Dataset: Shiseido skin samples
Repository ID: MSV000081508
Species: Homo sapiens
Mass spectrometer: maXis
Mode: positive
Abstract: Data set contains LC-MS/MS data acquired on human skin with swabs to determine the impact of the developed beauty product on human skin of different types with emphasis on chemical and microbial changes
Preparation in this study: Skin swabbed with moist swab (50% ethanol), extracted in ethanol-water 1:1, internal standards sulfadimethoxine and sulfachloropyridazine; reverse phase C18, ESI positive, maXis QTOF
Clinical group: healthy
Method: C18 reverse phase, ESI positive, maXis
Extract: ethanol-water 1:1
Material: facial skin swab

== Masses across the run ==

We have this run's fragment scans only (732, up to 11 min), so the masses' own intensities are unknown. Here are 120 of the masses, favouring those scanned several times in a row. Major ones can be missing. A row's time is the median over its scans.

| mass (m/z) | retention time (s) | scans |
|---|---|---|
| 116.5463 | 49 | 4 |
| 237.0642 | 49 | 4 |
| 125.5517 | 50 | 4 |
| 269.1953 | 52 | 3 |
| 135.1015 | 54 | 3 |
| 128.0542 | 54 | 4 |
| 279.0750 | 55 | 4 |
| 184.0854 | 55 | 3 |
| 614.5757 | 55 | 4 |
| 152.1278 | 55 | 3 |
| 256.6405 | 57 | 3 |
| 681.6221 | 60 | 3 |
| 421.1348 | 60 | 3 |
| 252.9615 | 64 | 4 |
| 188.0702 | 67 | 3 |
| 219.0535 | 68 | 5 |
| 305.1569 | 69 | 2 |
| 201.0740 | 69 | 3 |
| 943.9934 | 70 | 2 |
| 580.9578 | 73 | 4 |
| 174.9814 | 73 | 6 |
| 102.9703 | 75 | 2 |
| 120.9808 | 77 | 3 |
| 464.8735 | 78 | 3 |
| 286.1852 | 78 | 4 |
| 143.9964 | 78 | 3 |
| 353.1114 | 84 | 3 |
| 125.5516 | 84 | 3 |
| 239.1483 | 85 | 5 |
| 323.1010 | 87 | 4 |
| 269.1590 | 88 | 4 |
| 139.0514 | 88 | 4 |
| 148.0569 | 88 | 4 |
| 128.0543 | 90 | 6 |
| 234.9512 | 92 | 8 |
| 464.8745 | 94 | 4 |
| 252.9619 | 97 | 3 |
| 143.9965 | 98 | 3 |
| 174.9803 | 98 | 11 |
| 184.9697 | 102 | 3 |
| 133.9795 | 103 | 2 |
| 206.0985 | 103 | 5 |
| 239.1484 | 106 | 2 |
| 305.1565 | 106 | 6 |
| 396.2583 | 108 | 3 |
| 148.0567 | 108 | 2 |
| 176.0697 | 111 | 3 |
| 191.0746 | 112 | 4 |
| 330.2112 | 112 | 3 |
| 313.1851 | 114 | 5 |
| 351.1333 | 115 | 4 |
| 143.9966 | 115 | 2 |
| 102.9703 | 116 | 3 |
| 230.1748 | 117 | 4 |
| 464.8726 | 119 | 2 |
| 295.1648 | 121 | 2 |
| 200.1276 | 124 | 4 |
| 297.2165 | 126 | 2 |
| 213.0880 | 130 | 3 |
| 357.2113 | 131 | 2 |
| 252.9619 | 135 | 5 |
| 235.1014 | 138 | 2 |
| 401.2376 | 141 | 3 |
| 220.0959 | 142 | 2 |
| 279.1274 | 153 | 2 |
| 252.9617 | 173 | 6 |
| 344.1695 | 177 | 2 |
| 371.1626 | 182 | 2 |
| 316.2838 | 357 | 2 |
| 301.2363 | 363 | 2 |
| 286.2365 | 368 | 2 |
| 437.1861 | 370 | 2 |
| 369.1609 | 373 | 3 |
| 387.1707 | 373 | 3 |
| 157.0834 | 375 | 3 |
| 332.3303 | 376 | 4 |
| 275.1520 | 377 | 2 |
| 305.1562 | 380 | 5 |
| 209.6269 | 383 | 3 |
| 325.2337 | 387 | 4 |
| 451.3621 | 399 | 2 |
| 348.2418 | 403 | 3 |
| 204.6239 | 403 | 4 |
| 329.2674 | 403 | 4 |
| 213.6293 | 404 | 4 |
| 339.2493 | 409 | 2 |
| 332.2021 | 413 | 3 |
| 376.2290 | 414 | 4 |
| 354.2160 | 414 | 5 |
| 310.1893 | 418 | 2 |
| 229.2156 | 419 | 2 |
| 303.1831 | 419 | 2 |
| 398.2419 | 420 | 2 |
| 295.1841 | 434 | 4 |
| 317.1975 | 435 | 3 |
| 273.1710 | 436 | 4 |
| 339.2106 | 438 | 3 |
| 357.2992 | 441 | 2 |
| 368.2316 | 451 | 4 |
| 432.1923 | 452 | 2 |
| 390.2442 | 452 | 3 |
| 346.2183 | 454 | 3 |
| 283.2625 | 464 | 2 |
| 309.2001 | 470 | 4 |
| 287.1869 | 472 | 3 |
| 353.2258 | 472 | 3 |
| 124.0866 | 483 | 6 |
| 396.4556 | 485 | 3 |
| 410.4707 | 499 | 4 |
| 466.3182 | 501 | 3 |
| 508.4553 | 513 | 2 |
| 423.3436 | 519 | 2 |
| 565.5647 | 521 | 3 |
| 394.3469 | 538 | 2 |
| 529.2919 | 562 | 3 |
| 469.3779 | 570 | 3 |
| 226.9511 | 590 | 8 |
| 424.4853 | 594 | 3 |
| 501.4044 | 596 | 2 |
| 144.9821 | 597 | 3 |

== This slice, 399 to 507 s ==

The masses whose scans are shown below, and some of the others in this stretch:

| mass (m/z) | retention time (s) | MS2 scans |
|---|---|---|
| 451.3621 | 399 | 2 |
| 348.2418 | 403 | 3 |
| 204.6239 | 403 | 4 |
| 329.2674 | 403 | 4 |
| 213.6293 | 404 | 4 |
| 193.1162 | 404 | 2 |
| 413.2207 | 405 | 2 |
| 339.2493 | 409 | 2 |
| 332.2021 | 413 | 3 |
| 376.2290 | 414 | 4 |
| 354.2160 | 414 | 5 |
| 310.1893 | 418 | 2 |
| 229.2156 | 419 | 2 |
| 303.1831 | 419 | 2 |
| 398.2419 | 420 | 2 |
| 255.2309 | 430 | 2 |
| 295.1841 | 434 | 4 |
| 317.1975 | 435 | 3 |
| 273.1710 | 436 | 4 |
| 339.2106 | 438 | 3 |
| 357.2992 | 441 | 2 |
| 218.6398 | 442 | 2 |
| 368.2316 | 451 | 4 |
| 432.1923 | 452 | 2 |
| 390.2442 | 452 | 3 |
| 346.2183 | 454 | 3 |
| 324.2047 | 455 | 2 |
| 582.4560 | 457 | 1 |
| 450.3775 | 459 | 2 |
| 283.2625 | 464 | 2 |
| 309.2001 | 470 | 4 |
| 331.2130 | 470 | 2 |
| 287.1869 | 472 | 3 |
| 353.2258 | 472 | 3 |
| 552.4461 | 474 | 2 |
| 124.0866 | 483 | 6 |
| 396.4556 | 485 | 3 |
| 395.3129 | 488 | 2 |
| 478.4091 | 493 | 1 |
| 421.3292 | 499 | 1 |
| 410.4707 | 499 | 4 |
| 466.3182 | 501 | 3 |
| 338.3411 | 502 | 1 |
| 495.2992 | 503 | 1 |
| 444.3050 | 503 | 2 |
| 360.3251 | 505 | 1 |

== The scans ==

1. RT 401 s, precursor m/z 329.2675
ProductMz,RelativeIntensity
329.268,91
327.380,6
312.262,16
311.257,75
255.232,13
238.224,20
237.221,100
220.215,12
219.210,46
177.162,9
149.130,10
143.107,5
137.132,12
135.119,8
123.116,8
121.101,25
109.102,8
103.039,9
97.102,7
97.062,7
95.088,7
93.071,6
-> Likely the lipid MG 16:1 (C19H36O4, [M+H]+).
Annotated peaks: m/z 93.071 C7H9+; m/z 97.102 C7H13+; m/z 103.039 C4H7O3+; m/z 109.102 C8H13+; m/z 121.101 C9H13+; m/z 123.116 C9H15+; m/z 135.119 C10H15+; m/z 137.132 C10H17+ loss of C9H20O4; m/z 143.107 C8H15O2+ loss of C11H22O2; m/z 177.162 C13H21+; m/z 219.210 C16H27+; m/z 237.221 C16H29O+ loss of C3H8O3; m/z 255.232 C16H31O2+ loss of C3H6O2; m/z 311.257 C19H35O3+ loss of H2O; m/z 329.268 C19H37O4+ precursor

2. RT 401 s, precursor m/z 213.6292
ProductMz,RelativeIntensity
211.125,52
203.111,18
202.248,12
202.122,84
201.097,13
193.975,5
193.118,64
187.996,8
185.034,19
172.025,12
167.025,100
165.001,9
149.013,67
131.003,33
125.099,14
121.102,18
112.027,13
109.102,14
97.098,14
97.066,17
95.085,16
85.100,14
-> Unknown.

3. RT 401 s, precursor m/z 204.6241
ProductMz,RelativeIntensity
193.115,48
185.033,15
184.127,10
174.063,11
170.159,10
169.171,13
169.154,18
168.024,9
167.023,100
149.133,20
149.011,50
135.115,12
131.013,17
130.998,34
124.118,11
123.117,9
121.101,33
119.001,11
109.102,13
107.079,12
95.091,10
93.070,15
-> Not annotated.

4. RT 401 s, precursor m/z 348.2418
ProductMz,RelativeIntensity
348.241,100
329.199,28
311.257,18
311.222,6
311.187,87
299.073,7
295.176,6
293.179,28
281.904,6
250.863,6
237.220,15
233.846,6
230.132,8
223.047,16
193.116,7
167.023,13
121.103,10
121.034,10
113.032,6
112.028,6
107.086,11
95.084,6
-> Best ion formula, uncertain: C17H34NO6+. This spectrum alone may not be enough to confirm it. Much of the strong signal is not assigned to this ion.

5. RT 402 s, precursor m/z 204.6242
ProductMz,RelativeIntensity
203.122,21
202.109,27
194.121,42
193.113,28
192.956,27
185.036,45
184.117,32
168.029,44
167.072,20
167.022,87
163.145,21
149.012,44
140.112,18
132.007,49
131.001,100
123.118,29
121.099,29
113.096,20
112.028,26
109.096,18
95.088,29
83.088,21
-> Unknown.

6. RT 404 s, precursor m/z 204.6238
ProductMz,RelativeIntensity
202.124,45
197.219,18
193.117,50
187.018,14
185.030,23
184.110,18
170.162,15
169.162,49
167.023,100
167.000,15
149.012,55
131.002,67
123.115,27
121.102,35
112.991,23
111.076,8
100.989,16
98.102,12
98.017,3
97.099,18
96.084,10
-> Unknown.

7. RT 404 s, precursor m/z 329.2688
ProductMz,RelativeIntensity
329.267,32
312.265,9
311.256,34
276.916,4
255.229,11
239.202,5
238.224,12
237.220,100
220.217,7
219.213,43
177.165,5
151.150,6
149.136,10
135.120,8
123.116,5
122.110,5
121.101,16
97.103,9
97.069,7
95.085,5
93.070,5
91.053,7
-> Likely the lipid MG 16:1 (C19H36O4, [M+H]+).
Annotated peaks: m/z 91.053 C7H7+; m/z 93.070 C7H9+; m/z 95.085 C7H11+; m/z 121.101 C9H13+; m/z 123.116 C9H15+; m/z 177.165 C13H21+; m/z 219.213 C16H27+; m/z 237.220 C16H29O+ loss of C3H8O3; m/z 239.202 C15H27O2+ loss of C4H10O2; m/z 255.229 C16H31O2+ loss of C3H6O2; m/z 311.256 C19H35O3+ loss of H2O; m/z 329.267 C19H37O4+ precursor

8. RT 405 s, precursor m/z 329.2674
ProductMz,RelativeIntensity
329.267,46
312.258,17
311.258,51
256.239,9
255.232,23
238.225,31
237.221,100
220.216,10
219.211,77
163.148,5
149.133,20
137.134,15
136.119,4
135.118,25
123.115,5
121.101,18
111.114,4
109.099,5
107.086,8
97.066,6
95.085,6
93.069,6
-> Likely the lipid MG 16:1 (C19H36O4, [M+H]+).
Annotated peaks: m/z 93.069 C7H9+; m/z 95.085 C7H11+; m/z 97.066 C6H9O+; m/z 107.086 C8H11+; m/z 121.101 C9H13+; m/z 123.115 C9H15+; m/z 135.118 C10H15+; m/z 137.134 C10H17+ loss of C9H20O4; m/z 149.133 C11H17+; m/z 163.148 C12H19+; m/z 219.211 C16H27+; m/z 237.221 C16H29O+ loss of C3H8O3; m/z 255.232 C16H31O2+ loss of C3H6O2; m/z 311.258 C19H35O3+ loss of H2O; m/z 329.267 C19H37O4+ precursor

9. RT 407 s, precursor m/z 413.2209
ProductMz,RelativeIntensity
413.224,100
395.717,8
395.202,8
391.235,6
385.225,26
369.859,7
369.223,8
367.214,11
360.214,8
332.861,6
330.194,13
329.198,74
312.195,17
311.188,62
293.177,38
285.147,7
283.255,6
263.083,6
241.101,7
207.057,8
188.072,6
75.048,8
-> Precursor loses CO to 385.225, CH2O2 to 367.214.

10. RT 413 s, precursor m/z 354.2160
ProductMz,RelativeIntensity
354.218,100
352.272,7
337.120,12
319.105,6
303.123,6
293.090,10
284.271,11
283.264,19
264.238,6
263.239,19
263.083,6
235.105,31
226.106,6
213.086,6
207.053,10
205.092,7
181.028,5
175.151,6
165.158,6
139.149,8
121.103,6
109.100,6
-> Low-mass fragments fit 139.149 C10H19+, 121.103 C9H13+.

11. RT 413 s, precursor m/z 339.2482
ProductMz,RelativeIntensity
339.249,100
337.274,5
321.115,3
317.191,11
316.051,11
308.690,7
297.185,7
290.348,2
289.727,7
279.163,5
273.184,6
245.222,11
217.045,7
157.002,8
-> Best ion formula, uncertain: C18H36NaO4+. Another ion of the same compound would help confirm this.

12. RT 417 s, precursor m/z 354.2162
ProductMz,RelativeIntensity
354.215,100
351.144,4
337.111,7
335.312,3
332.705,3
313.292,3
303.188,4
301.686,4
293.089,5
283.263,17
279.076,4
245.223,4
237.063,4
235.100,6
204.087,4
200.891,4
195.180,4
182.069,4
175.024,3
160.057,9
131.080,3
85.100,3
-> Low-mass fragments fit 131.080 C5H11N2O2+, 85.100 C6H13+.

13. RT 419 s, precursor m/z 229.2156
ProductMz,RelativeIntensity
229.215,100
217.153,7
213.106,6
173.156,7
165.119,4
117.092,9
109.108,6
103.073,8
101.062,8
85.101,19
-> Ion C14H29O2+, likely [M+H]+ of C14H28O2; structure open.

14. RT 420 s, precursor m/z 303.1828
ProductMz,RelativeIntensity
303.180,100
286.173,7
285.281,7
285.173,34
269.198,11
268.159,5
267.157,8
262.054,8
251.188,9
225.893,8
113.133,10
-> Precursor loses H2O to 285.173. Low-mass fragments fit 113.133 C8H17+.

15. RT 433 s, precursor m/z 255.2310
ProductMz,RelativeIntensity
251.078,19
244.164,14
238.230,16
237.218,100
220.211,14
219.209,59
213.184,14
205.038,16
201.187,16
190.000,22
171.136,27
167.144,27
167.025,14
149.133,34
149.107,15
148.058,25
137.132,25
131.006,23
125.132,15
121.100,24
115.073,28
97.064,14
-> Best ion formula, uncertain: C16H31O2+.

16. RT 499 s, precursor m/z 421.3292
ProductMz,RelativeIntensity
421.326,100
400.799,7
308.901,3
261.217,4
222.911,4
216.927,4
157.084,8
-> Best ion formula, uncertain: C24H46NaO4+. Another ion of the same compound would help confirm this.

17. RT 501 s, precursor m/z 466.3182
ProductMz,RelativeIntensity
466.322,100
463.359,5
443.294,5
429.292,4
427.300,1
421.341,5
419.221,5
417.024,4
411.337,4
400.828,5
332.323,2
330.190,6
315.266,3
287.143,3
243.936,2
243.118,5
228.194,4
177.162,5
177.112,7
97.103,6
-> Low-mass fragments fit 97.103 C7H13+. Formula candidates: C26H44NO6+, score 0.20.

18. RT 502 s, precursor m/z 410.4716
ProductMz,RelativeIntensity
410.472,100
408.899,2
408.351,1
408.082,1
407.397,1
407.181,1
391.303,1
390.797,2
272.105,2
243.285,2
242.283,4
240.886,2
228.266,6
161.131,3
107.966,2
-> Best ion formula, uncertain: C28H60N+.

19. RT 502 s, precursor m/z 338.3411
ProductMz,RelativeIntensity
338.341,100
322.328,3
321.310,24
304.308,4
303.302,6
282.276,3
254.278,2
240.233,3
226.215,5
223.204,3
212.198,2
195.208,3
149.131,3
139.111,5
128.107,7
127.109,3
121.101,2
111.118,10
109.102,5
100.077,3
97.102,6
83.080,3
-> Best ion formula, uncertain: C22H44NO+.
Annotated peaks: m/z 97.102 C7H13+; m/z 100.077 C5H10NO+; m/z 109.102 C8H13+; m/z 111.118 C8H15+; m/z 121.101 C9H13+; m/z 128.107 C7H14NO+; m/z 139.111 C9H15O+ loss of C13H29N; m/z 149.131 C11H17+; m/z 223.204 C15H27O+ loss of C7H17N; m/z 226.215 C14H28NO+ loss of C8H16; m/z 240.233 C15H30NO+ loss of C7H14; m/z 303.302 C22H39+ loss of H2O + NH3; m/z 338.341 C22H44NO+ precursor

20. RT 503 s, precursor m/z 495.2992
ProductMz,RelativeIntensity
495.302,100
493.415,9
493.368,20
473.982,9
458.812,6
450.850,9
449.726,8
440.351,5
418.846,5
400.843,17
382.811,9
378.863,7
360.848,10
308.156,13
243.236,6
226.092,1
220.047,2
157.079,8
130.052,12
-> The ion is C29H45NaO3P+. Another ion of the same compound would help confirm this.

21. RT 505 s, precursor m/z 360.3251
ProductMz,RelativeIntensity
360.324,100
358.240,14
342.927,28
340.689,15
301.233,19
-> Best ion formula, uncertain: C22H43NNaO+. Another ion of the same compound would help confirm this.

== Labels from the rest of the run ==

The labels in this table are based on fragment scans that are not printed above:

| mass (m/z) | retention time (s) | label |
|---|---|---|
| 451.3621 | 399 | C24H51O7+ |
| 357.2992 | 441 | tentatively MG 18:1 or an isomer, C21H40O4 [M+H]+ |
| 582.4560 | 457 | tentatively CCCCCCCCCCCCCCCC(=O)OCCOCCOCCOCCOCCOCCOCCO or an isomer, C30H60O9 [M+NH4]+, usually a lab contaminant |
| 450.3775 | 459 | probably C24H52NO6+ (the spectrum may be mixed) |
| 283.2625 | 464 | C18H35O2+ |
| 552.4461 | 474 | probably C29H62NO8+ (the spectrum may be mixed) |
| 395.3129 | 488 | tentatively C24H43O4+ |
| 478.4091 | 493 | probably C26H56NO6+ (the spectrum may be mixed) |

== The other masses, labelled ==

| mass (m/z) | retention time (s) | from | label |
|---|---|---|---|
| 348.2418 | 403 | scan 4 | tentatively C17H34NO6+ (the spectrum may be mixed) |
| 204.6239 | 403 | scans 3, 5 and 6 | unassigned |
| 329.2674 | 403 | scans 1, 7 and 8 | likely MG 16:1, C19H36O4 [M+H]+ |
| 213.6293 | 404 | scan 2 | unassigned |
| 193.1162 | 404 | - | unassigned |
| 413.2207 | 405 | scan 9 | unassigned |
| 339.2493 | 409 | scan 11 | tentatively C18H36NaO4+ |
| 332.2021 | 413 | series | probably a PEG-type polymer or detergent, in a series 44.026 Da apart in neutral mass |
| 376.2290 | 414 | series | probably a PEG-type polymer or detergent, in a series 44.026 Da apart in neutral mass |
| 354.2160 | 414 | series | probably a PEG-type polymer or detergent, in a series 44.026 Da apart in neutral mass |
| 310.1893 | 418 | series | probably a PEG-type polymer or detergent, in a series 44.026 Da apart in neutral mass |
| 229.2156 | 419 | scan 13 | probably C14H28O2 [M+H]+ |
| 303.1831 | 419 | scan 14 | unassigned |
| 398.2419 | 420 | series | probably a PEG-type polymer or detergent, in a series 44.026 Da apart in neutral mass |
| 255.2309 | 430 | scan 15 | tentatively C16H31O2+ |
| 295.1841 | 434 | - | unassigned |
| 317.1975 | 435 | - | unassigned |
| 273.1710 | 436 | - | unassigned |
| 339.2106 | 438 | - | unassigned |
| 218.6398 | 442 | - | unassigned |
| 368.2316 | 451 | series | probably a PEG-type polymer or detergent, in a series 44.026 Da apart in neutral mass |
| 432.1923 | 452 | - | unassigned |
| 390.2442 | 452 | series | probably a PEG-type polymer or detergent, in a series 44.026 Da apart in neutral mass |
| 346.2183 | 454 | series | probably a PEG-type polymer or detergent, in a series 44.026 Da apart in neutral mass |
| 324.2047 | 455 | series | probably a PEG-type polymer or detergent, in a series 44.026 Da apart in neutral mass |
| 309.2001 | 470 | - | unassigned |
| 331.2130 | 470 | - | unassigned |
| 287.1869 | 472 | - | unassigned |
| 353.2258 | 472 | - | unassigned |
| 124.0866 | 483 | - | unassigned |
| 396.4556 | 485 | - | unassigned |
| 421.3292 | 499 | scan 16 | tentatively C24H46NaO4+ |
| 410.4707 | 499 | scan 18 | tentatively C28H60N+ |
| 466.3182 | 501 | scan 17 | unassigned |
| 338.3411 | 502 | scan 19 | tentatively C22H44NO+ |
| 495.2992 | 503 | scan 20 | probably C29H45NaO3P+ |
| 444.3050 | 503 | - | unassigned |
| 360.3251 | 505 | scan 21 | tentatively C22H43NNaO+ |